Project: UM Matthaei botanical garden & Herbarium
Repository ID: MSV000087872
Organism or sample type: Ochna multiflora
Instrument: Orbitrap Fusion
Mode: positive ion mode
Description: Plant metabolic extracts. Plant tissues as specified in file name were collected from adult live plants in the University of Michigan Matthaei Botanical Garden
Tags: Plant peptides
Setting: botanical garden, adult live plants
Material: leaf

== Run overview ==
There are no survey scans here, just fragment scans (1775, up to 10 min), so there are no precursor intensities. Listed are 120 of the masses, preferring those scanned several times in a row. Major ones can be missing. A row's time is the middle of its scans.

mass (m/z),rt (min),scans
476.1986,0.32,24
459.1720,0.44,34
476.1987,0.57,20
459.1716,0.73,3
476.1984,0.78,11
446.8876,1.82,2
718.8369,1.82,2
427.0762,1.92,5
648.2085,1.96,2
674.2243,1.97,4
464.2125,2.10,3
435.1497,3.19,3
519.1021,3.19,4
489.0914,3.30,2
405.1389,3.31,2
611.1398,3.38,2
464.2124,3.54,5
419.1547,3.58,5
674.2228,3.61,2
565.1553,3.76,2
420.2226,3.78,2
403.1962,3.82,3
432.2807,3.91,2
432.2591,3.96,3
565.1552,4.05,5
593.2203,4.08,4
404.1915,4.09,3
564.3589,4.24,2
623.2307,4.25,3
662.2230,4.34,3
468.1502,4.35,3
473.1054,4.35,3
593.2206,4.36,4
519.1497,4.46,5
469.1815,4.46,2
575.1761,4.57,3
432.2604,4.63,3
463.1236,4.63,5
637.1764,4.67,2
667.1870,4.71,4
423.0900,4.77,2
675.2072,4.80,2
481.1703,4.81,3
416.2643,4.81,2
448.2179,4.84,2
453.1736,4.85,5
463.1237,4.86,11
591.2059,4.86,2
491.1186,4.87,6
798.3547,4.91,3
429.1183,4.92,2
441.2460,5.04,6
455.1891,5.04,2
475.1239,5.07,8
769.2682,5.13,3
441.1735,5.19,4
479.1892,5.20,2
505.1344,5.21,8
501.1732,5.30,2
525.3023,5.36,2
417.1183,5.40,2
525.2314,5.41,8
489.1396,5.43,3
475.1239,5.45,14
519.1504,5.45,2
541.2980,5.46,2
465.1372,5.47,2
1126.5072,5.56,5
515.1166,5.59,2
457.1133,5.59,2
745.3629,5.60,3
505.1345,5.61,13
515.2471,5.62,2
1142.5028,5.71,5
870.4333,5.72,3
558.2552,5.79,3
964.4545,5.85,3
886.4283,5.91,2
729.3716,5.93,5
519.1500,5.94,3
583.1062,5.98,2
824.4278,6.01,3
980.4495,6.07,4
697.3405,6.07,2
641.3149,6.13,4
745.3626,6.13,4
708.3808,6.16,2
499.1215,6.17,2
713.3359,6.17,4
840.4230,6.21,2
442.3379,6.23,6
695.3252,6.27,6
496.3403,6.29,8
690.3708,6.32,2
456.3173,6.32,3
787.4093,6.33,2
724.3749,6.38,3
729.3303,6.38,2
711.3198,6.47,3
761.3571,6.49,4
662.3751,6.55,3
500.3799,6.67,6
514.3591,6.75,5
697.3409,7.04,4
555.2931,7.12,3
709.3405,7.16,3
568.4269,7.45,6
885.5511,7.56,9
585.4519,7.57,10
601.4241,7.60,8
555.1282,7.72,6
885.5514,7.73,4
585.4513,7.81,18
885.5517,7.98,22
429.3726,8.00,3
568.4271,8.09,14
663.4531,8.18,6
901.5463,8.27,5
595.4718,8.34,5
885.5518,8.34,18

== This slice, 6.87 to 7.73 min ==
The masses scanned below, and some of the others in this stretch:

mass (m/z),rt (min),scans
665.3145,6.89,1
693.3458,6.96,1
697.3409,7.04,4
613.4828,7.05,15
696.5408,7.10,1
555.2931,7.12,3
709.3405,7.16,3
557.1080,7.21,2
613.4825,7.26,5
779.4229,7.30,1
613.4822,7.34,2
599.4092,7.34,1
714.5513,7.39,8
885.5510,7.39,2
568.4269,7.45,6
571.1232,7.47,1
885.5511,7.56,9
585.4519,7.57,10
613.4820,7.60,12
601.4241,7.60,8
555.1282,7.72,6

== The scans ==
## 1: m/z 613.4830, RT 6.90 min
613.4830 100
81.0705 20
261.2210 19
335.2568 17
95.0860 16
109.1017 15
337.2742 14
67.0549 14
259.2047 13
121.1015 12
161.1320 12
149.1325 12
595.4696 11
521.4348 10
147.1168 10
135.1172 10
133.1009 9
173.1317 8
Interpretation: Likely formula C39H64O5 ([M+H]+, ion C39H65O5+). Class: Glycerolipids.
Peak formulas, by exact mass: m/z 67.0549 C5H7+ | m/z 81.0705 C6H9+ | m/z 95.0860 C7H11+ | m/z 109.1017 C8H13+ | m/z 121.1015 C9H13+ | m/z 133.1009 C10H13+ | m/z 135.1172 C10H15+ | m/z 147.1168 C11H15+ | m/z 149.1325 C11H17+ | m/z 161.1320 C12H17+ | m/z 261.2210 C18H29O+ | m/z 337.2742 C21H37O3+ | m/z 521.4348 C36H57O2+ (loss of C3H8O3) | m/z 613.4830 C39H65O5+ precursor

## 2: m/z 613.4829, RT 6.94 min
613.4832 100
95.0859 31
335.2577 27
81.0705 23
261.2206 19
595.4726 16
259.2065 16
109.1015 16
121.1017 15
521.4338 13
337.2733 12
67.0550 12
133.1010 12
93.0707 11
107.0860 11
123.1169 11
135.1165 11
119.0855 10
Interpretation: Likely formula C39H64O5 ([M+H]+, ion C39H65O5+). Class: Glycerolipids.
Peak formulas, by exact mass: m/z 67.0550 C5H7+ | m/z 81.0705 C6H9+ | m/z 93.0707 C7H9+ | m/z 95.0859 C7H11+ | m/z 107.0860 C8H11+ | m/z 109.1015 C8H13+ | m/z 119.0855 C9H11+ | m/z 121.1017 C9H13+ | m/z 123.1169 C9H15+ | m/z 133.1010 C10H13+ | m/z 135.1165 C10H15+ | m/z 259.2065 C18H27O+ | m/z 335.2577 C21H35O3+ | m/z 337.2733 C21H37O3+ | m/z 595.4726 C39H63O4+ (loss of H2O) | m/z 613.4832 C39H65O5+ precursor

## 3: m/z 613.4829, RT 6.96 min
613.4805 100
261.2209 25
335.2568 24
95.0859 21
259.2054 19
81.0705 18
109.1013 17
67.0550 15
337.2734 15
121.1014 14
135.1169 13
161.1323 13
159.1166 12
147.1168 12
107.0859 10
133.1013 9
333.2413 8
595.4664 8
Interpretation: Likely formula C39H64O5 ([M+H]+, ion C39H65O5+). Class: Glycerolipids.
Peak formulas, by exact mass: m/z 67.0550 C5H7+ | m/z 81.0705 C6H9+ | m/z 95.0859 C7H11+ | m/z 107.0859 C8H11+ | m/z 109.1013 C8H13+ | m/z 121.1014 C9H13+ | m/z 133.1013 C10H13+ | m/z 135.1169 C10H15+ | m/z 147.1168 C11H15+ | m/z 159.1166 C12H15+ | m/z 161.1323 C12H17+ | m/z 259.2054 C18H27O+ | m/z 261.2209 C18H29O+ | m/z 337.2734 C21H37O3+ | m/z 613.4805 C39H65O5+ precursor

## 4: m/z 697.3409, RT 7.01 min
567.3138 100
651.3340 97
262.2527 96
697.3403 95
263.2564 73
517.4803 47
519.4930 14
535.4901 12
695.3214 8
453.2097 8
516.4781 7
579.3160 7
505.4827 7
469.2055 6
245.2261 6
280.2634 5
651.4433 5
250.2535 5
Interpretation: C38H43F2N8O3+ fits the precursor's mass; [M+H]+ of C38H42F2N8O3. Structure not assigned.
Peak formulas, by exact mass: m/z 245.2261 C18H29+ | m/z 250.2535 C17H32N+ | m/z 262.2527 C18H32N+ | m/z 263.2564 C11H31N6O+ | m/z 651.3340 C37H42FN7O3+• | m/z 697.3403 C38H43F2N8O3+ precursor

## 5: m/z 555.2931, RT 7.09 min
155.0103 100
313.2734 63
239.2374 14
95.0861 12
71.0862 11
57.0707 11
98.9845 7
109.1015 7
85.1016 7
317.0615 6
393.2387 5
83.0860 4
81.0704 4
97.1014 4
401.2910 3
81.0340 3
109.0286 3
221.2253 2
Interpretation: Probably LPI 16:0, C25H49O12P, as [M+H-H2O]+.
Peak formulas, by exact mass: m/z 57.0707 C4H9+ | m/z 71.0862 C5H11+ | m/z 81.0704 C6H9+ | m/z 83.0860 C6H11+ | m/z 85.1016 C6H13+ | m/z 95.0861 C7H11+ | m/z 98.9845 H4O4P+ | m/z 109.1015 C8H13+ | m/z 155.0103 C3H8O5P+ | m/z 239.2374 C16H31O+ | m/z 313.2734 C19H37O3+

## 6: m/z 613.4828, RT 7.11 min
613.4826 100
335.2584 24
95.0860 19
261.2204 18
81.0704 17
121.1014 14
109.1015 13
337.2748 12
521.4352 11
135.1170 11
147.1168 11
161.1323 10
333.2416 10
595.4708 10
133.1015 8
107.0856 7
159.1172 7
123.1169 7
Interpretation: Likely formula C39H64O5 ([M+H]+, ion C39H65O5+). Class: Glycerolipids.
Peak formulas, by exact mass: m/z 81.0704 C6H9+ | m/z 95.0860 C7H11+ | m/z 107.0856 C8H11+ | m/z 109.1015 C8H13+ | m/z 121.1014 C9H13+ | m/z 123.1169 C9H15+ | m/z 133.1015 C10H13+ | m/z 135.1170 C10H15+ | m/z 147.1168 C11H15+ | m/z 159.1172 C12H15+ | m/z 161.1323 C12H17+ | m/z 335.2584 C21H35O3+ | m/z 337.2748 C21H37O3+ | m/z 521.4352 C36H57O2+ (loss of C3H8O3) | m/z 613.4826 C39H65O5+ precursor

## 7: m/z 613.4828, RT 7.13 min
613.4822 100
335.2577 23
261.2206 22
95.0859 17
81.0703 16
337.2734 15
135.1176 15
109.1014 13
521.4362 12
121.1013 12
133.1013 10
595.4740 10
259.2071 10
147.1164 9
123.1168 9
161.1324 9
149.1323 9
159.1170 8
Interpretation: Likely formula C39H64O5 ([M+H]+, ion C39H65O5+). Class: Glycerolipids.
Peak formulas, by exact mass: m/z 81.0703 C6H9+ | m/z 95.0859 C7H11+ | m/z 109.1014 C8H13+ | m/z 121.1013 C9H13+ | m/z 123.1168 C9H15+ | m/z 133.1013 C10H13+ | m/z 135.1176 C10H15+ | m/z 147.1164 C11H15+ | m/z 149.1323 C11H17+ | m/z 159.1170 C12H15+ | m/z 161.1324 C12H17+ | m/z 259.2071 C18H27O+ | m/z 335.2577 C21H35O3+ | m/z 337.2734 C21H37O3+ | m/z 521.4362 C36H57O2+ (loss of C3H8O3) | m/z 595.4740 C39H63O4+ (loss of H2O) | m/z 613.4822 C39H65O5+ precursor

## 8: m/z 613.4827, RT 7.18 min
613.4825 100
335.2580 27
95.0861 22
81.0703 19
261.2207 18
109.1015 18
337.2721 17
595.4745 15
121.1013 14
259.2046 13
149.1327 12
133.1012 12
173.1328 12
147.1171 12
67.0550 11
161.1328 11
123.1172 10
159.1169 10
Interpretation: Composition C39H65O5+; not identified further. Class: Glycerolipids.
Peak formulas, by exact mass: m/z 67.0550 C5H7+ | m/z 81.0703 C6H9+ | m/z 95.0861 C7H11+ | m/z 109.1015 C8H13+ | m/z 121.1013 C9H13+ | m/z 123.1172 C9H15+ | m/z 133.1012 C10H13+ | m/z 147.1171 C11H15+ | m/z 149.1327 C11H17+ | m/z 159.1169 C12H15+ | m/z 161.1328 C12H17+ | m/z 173.1328 C13H17+ | m/z 335.2580 C21H35O3+ | m/z 595.4745 C39H63O4+ (loss of H2O) | m/z 613.4825 C39H65O5+ precursor

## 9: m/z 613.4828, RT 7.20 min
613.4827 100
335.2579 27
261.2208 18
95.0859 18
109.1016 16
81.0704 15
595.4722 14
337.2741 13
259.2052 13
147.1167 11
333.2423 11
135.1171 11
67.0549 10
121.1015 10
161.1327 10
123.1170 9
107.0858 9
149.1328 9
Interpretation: Composition C39H65O5+; not identified further. Class: Glycerolipids.
Peak formulas, by exact mass: m/z 67.0549 C5H7+ | m/z 81.0704 C6H9+ | m/z 95.0859 C7H11+ | m/z 107.0858 C8H11+ | m/z 109.1016 C8H13+ | m/z 121.1015 C9H13+ | m/z 123.1170 C9H15+ | m/z 135.1171 C10H15+ | m/z 147.1167 C11H15+ | m/z 149.1328 C11H17+ | m/z 161.1327 C12H17+ | m/z 259.2052 C18H27O+ | m/z 261.2208 C18H29O+ | m/z 333.2423 C21H33O3+ | m/z 335.2579 C21H35O3+ | m/z 337.2741 C21H37O3+ | m/z 595.4722 C39H63O4+ (loss of H2O) | m/z 613.4827 C39H65O5+ precursor

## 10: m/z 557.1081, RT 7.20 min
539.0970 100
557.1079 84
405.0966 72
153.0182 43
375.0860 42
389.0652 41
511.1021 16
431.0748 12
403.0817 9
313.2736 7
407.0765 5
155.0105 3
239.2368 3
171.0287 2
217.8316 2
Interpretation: Likely formula C30H20O11 ([M+H]+, ion C30H21O11+). Class: Flavonoids.
Peak formulas, by exact mass: m/z 153.0182 C7H5O4+ | m/z 375.0860 C22H15O6+ (loss of C8H6O5) | m/z 389.0652 C22H13O7+ (loss of C8H8O4) | m/z 403.0817 C23H15O7+ (loss of C7H6O4) | m/z 405.0966 C23H17O7+ (loss of C7H4O4) | m/z 407.0765 C22H15O8+ (loss of C8H6O3) | m/z 511.1021 C29H19O9+ (loss of CH2O2) | m/z 539.0970 C30H19O10+ (loss of H2O) | m/z 557.1079 C30H21O11+ precursor

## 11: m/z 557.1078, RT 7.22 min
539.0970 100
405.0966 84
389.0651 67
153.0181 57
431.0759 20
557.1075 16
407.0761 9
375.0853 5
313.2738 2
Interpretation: Likely formula C30H20O11 ([M+H]+, ion C30H21O11+). Class: Flavonoids.
Peak formulas, by exact mass: m/z 153.0181 C7H5O4+ | m/z 389.0651 C22H13O7+ (loss of C8H8O4) | m/z 405.0966 C23H17O7+ (loss of C7H4O4) | m/z 407.0761 C22H15O8+ (loss of C8H6O3) | m/z 431.0759 C24H15O8+ (loss of C6H6O3) | m/z 539.0970 C30H19O10+ (loss of H2O) | m/z 557.1075 C30H21O11+ precursor

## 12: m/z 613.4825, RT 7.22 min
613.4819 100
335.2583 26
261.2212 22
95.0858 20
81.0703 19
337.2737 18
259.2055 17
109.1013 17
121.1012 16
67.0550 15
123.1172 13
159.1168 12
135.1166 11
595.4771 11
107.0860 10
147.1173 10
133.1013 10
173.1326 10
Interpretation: Composition C39H65O5+; not identified further. Class: Glycerolipids.
Peak formulas, by exact mass: m/z 67.0550 C5H7+ | m/z 81.0703 C6H9+ | m/z 95.0858 C7H11+ | m/z 107.0860 C8H11+ | m/z 109.1013 C8H13+ | m/z 121.1012 C9H13+ | m/z 123.1172 C9H15+ | m/z 133.1013 C10H13+ | m/z 135.1166 C10H15+ | m/z 147.1173 C11H15+ | m/z 159.1168 C12H15+ | m/z 173.1326 C13H17+ | m/z 259.2055 C18H27O+ | m/z 261.2212 C18H29O+ | m/z 335.2583 C21H35O3+ | m/z 337.2737 C21H37O3+ | m/z 613.4819 C39H65O5+ precursor

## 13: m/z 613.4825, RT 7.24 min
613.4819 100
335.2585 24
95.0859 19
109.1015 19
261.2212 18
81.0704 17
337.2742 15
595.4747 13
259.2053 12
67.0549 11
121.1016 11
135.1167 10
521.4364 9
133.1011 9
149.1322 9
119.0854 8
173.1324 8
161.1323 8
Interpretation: Composition C39H65O5+; not identified further. Class: Glycerolipids.
Peak formulas, by exact mass: m/z 67.0549 C5H7+ | m/z 81.0704 C6H9+ | m/z 95.0859 C7H11+ | m/z 109.1015 C8H13+ | m/z 119.0854 C9H11+ | m/z 121.1016 C9H13+ | m/z 133.1011 C10H13+ | m/z 135.1167 C10H15+ | m/z 149.1322 C11H17+ | m/z 161.1323 C12H17+ | m/z 173.1324 C13H17+ | m/z 259.2053 C18H27O+ | m/z 261.2212 C18H29O+ | m/z 335.2585 C21H35O3+ | m/z 337.2742 C21H37O3+ | m/z 521.4364 C36H57O2+ (loss of C3H8O3) | m/z 595.4747 C39H63O4+ (loss of H2O) | m/z 613.4819 C39H65O5+ precursor

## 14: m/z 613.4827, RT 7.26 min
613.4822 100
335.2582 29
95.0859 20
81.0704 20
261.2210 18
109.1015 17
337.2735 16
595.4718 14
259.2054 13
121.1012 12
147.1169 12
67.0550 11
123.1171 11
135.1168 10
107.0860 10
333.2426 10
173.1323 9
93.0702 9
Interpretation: Composition C39H65O5+; not identified further. Class: Glycerolipids.
Peak formulas, by exact mass: m/z 67.0550 C5H7+ | m/z 81.0704 C6H9+ | m/z 93.0702 C7H9+ | m/z 95.0859 C7H11+ | m/z 107.0860 C8H11+ | m/z 109.1015 C8H13+ | m/z 121.1012 C9H13+ | m/z 123.1171 C9H15+ | m/z 135.1168 C10H15+ | m/z 147.1169 C11H15+ | m/z 173.1323 C13H17+ | m/z 259.2054 C18H27O+ | m/z 261.2210 C18H29O+ | m/z 333.2426 C21H33O3+ | m/z 335.2582 C21H35O3+ | m/z 337.2735 C21H37O3+ | m/z 595.4718 C39H63O4+ (loss of H2O) | m/z 613.4822 C39H65O5+ precursor

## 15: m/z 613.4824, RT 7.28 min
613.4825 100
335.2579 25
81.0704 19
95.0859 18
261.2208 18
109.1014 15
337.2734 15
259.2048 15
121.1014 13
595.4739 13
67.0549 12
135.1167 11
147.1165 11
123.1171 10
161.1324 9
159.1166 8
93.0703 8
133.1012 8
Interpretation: Composition C39H65O5+; not identified further. Class: Glycerolipids.
Peak formulas, by exact mass: m/z 67.0549 C5H7+ | m/z 81.0704 C6H9+ | m/z 93.0703 C7H9+ | m/z 95.0859 C7H11+ | m/z 109.1014 C8H13+ | m/z 121.1014 C9H13+ | m/z 123.1171 C9H15+ | m/z 133.1012 C10H13+ | m/z 135.1167 C10H15+ | m/z 147.1165 C11H15+ | m/z 159.1166 C12H15+ | m/z 161.1324 C12H17+ | m/z 261.2208 C18H29O+ | m/z 335.2579 C21H35O3+ | m/z 337.2734 C21H37O3+ | m/z 595.4739 C39H63O4+ (loss of H2O) | m/z 613.4825 C39H65O5+ precursor

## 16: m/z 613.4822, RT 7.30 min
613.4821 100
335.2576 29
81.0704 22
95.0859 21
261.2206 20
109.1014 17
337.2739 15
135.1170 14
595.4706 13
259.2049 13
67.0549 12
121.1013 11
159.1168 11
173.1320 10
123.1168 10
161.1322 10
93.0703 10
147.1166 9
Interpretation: Composition C39H65O5+; not identified further. Class: Glycerolipids.
Peak formulas, by exact mass: m/z 67.0549 C5H7+ | m/z 81.0704 C6H9+ | m/z 93.0703 C7H9+ | m/z 95.0859 C7H11+ | m/z 109.1014 C8H13+ | m/z 121.1013 C9H13+ | m/z 123.1168 C9H15+ | m/z 135.1170 C10H15+ | m/z 147.1166 C11H15+ | m/z 159.1168 C12H15+ | m/z 161.1322 C12H17+ | m/z 173.1320 C13H17+ | m/z 335.2576 C21H35O3+ | m/z 337.2739 C21H37O3+ | m/z 613.4821 C39H65O5+ precursor

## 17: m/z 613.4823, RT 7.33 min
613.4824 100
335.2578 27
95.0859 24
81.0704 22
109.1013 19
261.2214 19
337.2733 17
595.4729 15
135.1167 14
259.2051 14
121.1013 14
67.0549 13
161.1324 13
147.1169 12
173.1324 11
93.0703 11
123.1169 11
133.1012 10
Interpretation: Composition C39H65O5+; not identified further. Class: Glycerolipids.
Peak formulas, by exact mass: m/z 67.0549 C5H7+ | m/z 81.0704 C6H9+ | m/z 93.0703 C7H9+ | m/z 95.0859 C7H11+ | m/z 109.1013 C8H13+ | m/z 121.1013 C9H13+ | m/z 123.1169 C9H15+ | m/z 133.1012 C10H13+ | m/z 135.1167 C10H15+ | m/z 147.1169 C11H15+ | m/z 161.1324 C12H17+ | m/z 173.1324 C13H17+ | m/z 259.2051 C18H27O+ | m/z 261.2214 C18H29O+ | m/z 335.2578 C21H35O3+ | m/z 337.2733 C21H37O3+ | m/z 595.4729 C39H63O4+ (loss of H2O) | m/z 613.4824 C39H65O5+ precursor

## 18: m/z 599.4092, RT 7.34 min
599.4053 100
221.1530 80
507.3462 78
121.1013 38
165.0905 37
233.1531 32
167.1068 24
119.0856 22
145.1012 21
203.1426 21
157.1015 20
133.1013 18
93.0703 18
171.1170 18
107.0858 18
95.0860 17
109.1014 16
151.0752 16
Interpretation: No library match. No formula scored well. Fragments with one fitting formula: 171.1170 C13H15+, 157.1015 C12H13+, 145.1012 C11H13+, 133.1013 C10H13+, 121.1013 C9H13+, 119.0856 C9H11+, 109.1014 C8H13+, 107.0858 C8H11+, 95.0860 C7H11+, 93.0703 C7H9+.

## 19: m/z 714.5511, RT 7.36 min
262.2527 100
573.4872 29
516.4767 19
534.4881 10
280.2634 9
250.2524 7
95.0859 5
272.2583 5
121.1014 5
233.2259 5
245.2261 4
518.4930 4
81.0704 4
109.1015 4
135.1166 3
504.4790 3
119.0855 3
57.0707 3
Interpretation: Tentatively the lipid HexCer 34:2;O3 (C40H75NO9, [M+H]+).
Peak formulas, by exact mass: m/z 95.0859 C7H11+ | m/z 121.1014 C9H13+ | m/z 233.2259 C17H29+ | m/z 245.2261 C18H29+ | m/z 262.2527 C18H32N+ | m/z 272.2583 C16H34NO2+ | m/z 280.2634 C18H34NO+ | m/z 534.4881 C34H64NO3+ (loss of C6H12O6) | m/z 573.4872 C37H65O4+

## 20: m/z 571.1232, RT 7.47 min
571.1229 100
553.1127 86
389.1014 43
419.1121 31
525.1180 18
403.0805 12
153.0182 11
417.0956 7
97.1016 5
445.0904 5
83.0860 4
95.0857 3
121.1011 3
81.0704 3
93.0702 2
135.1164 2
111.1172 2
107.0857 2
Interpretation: Ion formula probably C31H23O11+.
Peak formulas, by exact mass: m/z 153.0182 C7H5O4+ | m/z 389.1014 C23H17O6+ (loss of C8H6O5) | m/z 403.0805 C23H15O7+ (loss of C8H8O4) | m/z 419.1121 C24H19O7+ (loss of C7H4O4) | m/z 525.1180 C30H21O9+ (loss of CH2O2) | m/z 553.1127 C31H21O10+ (loss of H2O) | m/z 571.1229 C31H23O11+ precursor

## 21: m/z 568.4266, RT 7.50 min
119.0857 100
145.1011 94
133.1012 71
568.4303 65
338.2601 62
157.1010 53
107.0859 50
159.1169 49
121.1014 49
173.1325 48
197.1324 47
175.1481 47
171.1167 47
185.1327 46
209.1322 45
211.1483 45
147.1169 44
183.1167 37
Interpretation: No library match. Tentative formulas, best first: C38H54N3O+ 0.40. Fragments with one fitting formula: 173.1325 C13H17+, 171.1167 C13H15+, 159.1169 C12H15+, 157.1010 C12H13+, 147.1169 C11H15+, 145.1011 C11H13+, 133.1012 C10H13+, 121.1014 C9H13+, 119.0857 C9H11+, 107.0859 C8H11+.

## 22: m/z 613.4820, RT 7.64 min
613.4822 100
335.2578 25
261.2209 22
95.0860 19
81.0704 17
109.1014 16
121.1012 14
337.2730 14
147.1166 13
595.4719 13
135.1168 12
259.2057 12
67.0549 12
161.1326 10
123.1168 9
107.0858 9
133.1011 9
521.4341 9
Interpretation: Composition C39H65O5+; not identified further. Class: Glycerolipids.
Peak formulas, by exact mass: m/z 67.0549 C5H7+ | m/z 81.0704 C6H9+ | m/z 95.0860 C7H11+ | m/z 107.0858 C8H11+ | m/z 109.1014 C8H13+ | m/z 121.1012 C9H13+ | m/z 123.1168 C9H15+ | m/z 133.1011 C10H13+ | m/z 135.1168 C10H15+ | m/z 147.1166 C11H15+ | m/z 161.1326 C12H17+ | m/z 259.2057 C18H27O+ | m/z 261.2209 C18H29O+ | m/z 335.2578 C21H35O3+ | m/z 337.2730 C21H37O3+ | m/z 595.4719 C39H63O4+ (loss of H2O) | m/z 613.4822 C39H65O5+ precursor

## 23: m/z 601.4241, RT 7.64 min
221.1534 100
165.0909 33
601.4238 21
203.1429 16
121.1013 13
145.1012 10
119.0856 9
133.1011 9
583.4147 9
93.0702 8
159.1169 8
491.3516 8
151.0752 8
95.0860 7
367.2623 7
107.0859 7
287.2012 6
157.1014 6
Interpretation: Composition C40H57O4+; not identified further. Class: Prenol lipids.
Peak formulas, by exact mass: m/z 93.0702 C7H9+ | m/z 95.0860 C7H11+ | m/z 107.0859 C8H11+ | m/z 119.0856 C9H11+ | m/z 121.1013 C9H13+ | m/z 133.1011 C10H13+ | m/z 145.1012 C11H13+ | m/z 151.0752 C9H11O2+ | m/z 157.1014 C12H13+ | m/z 159.1169 C12H15+ | m/z 165.0909 C10H13O2+ | m/z 203.1429 C14H19O+ | m/z 221.1534 C14H21O2+ | m/z 287.2012 C19H27O2+ | m/z 491.3516 C33H47O3+ (loss of C7H10O) | m/z 583.4147 C40H55O3+ (loss of H2O) | m/z 601.4238 C40H57O4+ precursor

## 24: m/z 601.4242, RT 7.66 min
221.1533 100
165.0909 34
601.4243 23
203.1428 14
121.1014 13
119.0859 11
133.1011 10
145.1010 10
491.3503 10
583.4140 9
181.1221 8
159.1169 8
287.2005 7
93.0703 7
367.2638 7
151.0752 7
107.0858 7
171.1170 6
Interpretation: Composition C40H57O4+; not identified further. Class: Prenol lipids.
Peak formulas, by exact mass: m/z 93.0703 C7H9+ | m/z 107.0858 C8H11+ | m/z 119.0859 C9H11+ | m/z 121.1014 C9H13+ | m/z 133.1011 C10H13+ | m/z 145.1010 C11H13+ | m/z 151.0752 C9H11O2+ | m/z 159.1169 C12H15+ | m/z 165.0909 C10H13O2+ | m/z 171.1170 C13H15+ | m/z 181.1221 C11H17O2+ | m/z 203.1428 C14H19O+ | m/z 221.1533 C14H21O2+ | m/z 287.2005 C19H27O2+ | m/z 367.2638 C25H35O2+ | m/z 583.4140 C40H55O3+ (loss of H2O) | m/z 601.4243 C40H57O4+ precursor

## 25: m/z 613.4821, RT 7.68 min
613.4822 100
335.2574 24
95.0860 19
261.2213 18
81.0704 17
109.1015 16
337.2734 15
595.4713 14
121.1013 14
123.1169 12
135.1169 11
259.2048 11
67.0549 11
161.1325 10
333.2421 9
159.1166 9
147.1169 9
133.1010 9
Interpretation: Likely formula C39H64O5 ([M+H]+, ion C39H65O5+). Class: Glycerolipids.
Peak formulas, by exact mass: m/z 67.0549 C5H7+ | m/z 81.0704 C6H9+ | m/z 95.0860 C7H11+ | m/z 109.1015 C8H13+ | m/z 121.1013 C9H13+ | m/z 123.1169 C9H15+ | m/z 133.1010 C10H13+ | m/z 135.1169 C10H15+ | m/z 147.1169 C11H15+ | m/z 159.1166 C12H15+ | m/z 161.1325 C12H17+ | m/z 261.2213 C18H29O+ | m/z 333.2421 C21H33O3+ | m/z 335.2574 C21H35O3+ | m/z 337.2734 C21H37O3+ | m/z 595.4713 C39H63O4+ (loss of H2O) | m/z 613.4822 C39H65O5+ precursor

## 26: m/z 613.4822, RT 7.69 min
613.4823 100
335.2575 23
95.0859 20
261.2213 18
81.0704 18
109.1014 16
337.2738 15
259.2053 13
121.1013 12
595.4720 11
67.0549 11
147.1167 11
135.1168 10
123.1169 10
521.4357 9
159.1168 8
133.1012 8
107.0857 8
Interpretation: Likely formula C39H64O5 ([M+H]+, ion C39H65O5+). Class: Glycerolipids.
Peak formulas, by exact mass: m/z 67.0549 C5H7+ | m/z 81.0704 C6H9+ | m/z 95.0859 C7H11+ | m/z 107.0857 C8H11+ | m/z 109.1014 C8H13+ | m/z 121.1013 C9H13+ | m/z 123.1169 C9H15+ | m/z 133.1012 C10H13+ | m/z 135.1168 C10H15+ | m/z 147.1167 C11H15+ | m/z 159.1168 C12H15+ | m/z 259.2053 C18H27O+ | m/z 261.2213 C18H29O+ | m/z 335.2575 C21H35O3+ | m/z 337.2738 C21H37O3+ | m/z 521.4357 C36H57O2+ (loss of C3H8O3) | m/z 595.4720 C39H63O4+ (loss of H2O) | m/z 613.4823 C39H65O5+ precursor

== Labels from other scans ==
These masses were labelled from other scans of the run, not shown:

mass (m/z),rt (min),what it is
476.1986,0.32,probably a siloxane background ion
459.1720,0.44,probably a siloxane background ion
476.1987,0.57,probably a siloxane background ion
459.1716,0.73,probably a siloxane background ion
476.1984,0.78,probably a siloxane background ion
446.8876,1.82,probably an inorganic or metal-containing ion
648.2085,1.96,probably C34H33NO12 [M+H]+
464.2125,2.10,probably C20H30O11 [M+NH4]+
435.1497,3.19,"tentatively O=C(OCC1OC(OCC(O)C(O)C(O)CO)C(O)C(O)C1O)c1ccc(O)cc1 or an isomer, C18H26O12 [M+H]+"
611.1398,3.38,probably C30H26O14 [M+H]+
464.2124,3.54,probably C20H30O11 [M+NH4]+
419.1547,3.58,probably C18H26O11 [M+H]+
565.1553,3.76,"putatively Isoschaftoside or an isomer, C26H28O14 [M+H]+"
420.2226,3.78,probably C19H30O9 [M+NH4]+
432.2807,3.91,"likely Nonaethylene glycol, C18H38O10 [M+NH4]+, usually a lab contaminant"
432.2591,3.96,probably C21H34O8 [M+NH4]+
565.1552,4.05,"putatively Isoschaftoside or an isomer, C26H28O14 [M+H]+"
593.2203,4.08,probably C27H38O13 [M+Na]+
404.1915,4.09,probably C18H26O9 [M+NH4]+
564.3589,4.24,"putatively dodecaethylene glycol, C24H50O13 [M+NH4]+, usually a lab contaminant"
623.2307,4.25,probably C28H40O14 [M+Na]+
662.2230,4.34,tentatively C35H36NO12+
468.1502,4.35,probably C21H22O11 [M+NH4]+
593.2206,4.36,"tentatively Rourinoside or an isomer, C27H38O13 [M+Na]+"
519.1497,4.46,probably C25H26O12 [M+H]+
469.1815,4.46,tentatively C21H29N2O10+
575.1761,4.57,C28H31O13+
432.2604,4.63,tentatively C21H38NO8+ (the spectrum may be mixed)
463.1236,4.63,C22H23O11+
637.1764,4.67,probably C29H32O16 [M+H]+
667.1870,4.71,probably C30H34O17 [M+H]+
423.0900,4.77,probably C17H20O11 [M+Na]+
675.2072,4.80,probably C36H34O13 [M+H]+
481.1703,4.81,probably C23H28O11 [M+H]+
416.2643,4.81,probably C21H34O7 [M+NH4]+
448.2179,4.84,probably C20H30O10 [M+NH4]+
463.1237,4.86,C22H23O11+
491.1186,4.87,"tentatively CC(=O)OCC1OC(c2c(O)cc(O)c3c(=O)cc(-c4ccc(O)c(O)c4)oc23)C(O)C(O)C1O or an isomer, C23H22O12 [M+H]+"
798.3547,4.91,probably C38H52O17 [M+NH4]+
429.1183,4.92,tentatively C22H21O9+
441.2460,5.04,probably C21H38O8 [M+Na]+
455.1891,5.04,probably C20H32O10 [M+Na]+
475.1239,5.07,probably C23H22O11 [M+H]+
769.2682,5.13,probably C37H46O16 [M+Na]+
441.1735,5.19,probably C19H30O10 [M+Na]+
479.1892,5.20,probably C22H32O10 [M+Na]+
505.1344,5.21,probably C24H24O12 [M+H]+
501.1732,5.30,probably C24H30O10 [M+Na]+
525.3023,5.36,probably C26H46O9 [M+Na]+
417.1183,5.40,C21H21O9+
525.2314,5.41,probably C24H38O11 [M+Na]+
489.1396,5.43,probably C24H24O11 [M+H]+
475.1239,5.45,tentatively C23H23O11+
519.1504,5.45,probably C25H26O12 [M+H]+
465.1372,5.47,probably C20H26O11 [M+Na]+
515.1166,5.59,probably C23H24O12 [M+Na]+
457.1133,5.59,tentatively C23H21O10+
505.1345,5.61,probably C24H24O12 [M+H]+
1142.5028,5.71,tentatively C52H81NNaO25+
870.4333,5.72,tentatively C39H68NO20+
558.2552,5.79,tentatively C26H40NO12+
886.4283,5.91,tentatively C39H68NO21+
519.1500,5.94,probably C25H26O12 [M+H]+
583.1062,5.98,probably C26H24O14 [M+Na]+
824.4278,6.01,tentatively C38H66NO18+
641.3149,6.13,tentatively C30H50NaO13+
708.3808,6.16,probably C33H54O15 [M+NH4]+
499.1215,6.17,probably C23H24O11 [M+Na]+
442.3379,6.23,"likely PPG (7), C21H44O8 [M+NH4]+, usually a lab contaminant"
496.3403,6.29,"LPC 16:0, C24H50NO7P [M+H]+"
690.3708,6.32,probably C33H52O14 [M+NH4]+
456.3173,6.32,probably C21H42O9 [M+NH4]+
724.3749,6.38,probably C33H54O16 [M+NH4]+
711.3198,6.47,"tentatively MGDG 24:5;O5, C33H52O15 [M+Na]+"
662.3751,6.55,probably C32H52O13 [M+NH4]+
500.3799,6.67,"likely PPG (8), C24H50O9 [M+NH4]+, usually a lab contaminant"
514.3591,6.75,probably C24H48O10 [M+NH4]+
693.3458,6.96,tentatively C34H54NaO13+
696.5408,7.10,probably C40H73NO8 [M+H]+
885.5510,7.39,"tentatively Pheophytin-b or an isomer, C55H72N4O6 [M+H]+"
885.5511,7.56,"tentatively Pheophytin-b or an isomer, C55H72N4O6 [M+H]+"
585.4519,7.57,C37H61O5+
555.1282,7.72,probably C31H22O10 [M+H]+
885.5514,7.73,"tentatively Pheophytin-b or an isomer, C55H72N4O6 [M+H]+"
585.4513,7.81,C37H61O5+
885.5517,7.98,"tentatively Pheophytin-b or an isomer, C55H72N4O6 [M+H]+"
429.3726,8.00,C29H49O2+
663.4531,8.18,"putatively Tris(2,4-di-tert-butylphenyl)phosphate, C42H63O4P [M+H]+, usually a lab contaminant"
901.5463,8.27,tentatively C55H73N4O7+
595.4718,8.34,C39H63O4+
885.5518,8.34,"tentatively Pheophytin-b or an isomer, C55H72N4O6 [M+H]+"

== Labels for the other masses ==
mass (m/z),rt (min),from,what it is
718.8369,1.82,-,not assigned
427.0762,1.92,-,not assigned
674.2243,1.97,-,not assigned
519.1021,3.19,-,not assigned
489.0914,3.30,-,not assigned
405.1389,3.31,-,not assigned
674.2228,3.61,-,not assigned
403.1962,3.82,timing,probably [M+H]+ of the molecule that gives 420.2226 (C19H30O9)
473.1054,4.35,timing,probably [M+Na]+ of the molecule that gives 468.1502 (C21H22O11)
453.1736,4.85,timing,probably [M+Na]+ of the molecule that gives 448.2179 (C20H30O10)
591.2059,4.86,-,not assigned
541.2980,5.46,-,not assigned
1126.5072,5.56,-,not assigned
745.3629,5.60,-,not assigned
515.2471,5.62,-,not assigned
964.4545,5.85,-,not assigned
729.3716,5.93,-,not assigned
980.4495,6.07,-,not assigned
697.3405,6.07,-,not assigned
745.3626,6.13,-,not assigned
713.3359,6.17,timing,probably [M+Na]+ of the molecule that gives 708.3808 (C33H54O15)
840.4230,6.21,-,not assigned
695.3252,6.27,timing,probably [M+Na]+ of the molecule that gives 690.3708 (C33H52O14)
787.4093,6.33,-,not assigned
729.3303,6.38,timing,probably [M+Na]+ of the molecule that gives 724.3749 (C33H54O16)
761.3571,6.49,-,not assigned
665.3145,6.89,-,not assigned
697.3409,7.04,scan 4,probably C38H42F2N8O3 [M+H]+
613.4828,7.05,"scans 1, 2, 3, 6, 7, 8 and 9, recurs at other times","probably C39H64O5 [M+H]+ (perhaps background, or a peak's tail)"
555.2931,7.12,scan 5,"likely LPI 16:0, C25H49O12P [M+H-H2O]+"
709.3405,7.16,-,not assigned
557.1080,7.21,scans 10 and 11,probably C30H20O11 [M+H]+
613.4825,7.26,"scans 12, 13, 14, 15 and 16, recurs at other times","C39H65O5+ (perhaps background, or a peak's tail)"
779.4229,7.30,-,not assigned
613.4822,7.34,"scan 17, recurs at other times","C39H65O5+ (perhaps background, or a peak's tail)"
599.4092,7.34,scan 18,not assigned
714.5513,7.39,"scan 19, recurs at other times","tentatively HexCer 34:2;O3, C40H75NO9 [M+H]+ (perhaps background, or a peak's tail)"
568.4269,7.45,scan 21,not assigned
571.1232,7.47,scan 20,tentatively C31H23O11+
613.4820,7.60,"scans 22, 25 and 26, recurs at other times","probably C39H64O5 [M+H]+ (perhaps background, or a peak's tail)"
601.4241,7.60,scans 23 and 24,C40H57O4+
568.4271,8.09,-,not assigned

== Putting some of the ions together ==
- At 3.78 min, 2 masses probably come from one molecule, C19H30O9: 420.2226 [M+NH4]+ and 403.1962 [M+H]+.
- At 4.35 min, 2 masses probably come from one molecule, C21H22O11: 468.1502 [M+NH4]+ and 473.1054 [M+Na]+.
- At 4.84 min, 2 masses probably come from one molecule, C20H30O10: 448.2179 [M+NH4]+ and 453.1736 [M+Na]+.
- At 6.16 min, 2 masses probably come from one molecule, C33H54O15: 708.3808 [M+NH4]+ and 713.3359 [M+Na]+.
- At 6.32 min, 2 masses probably come from one molecule, C33H52O14: 690.3708 [M+NH4]+ and 695.3252 [M+Na]+.
- At 6.38 min, 2 masses probably come from one molecule, C33H54O16: 724.3749 [M+NH4]+ and 729.3303 [M+Na]+.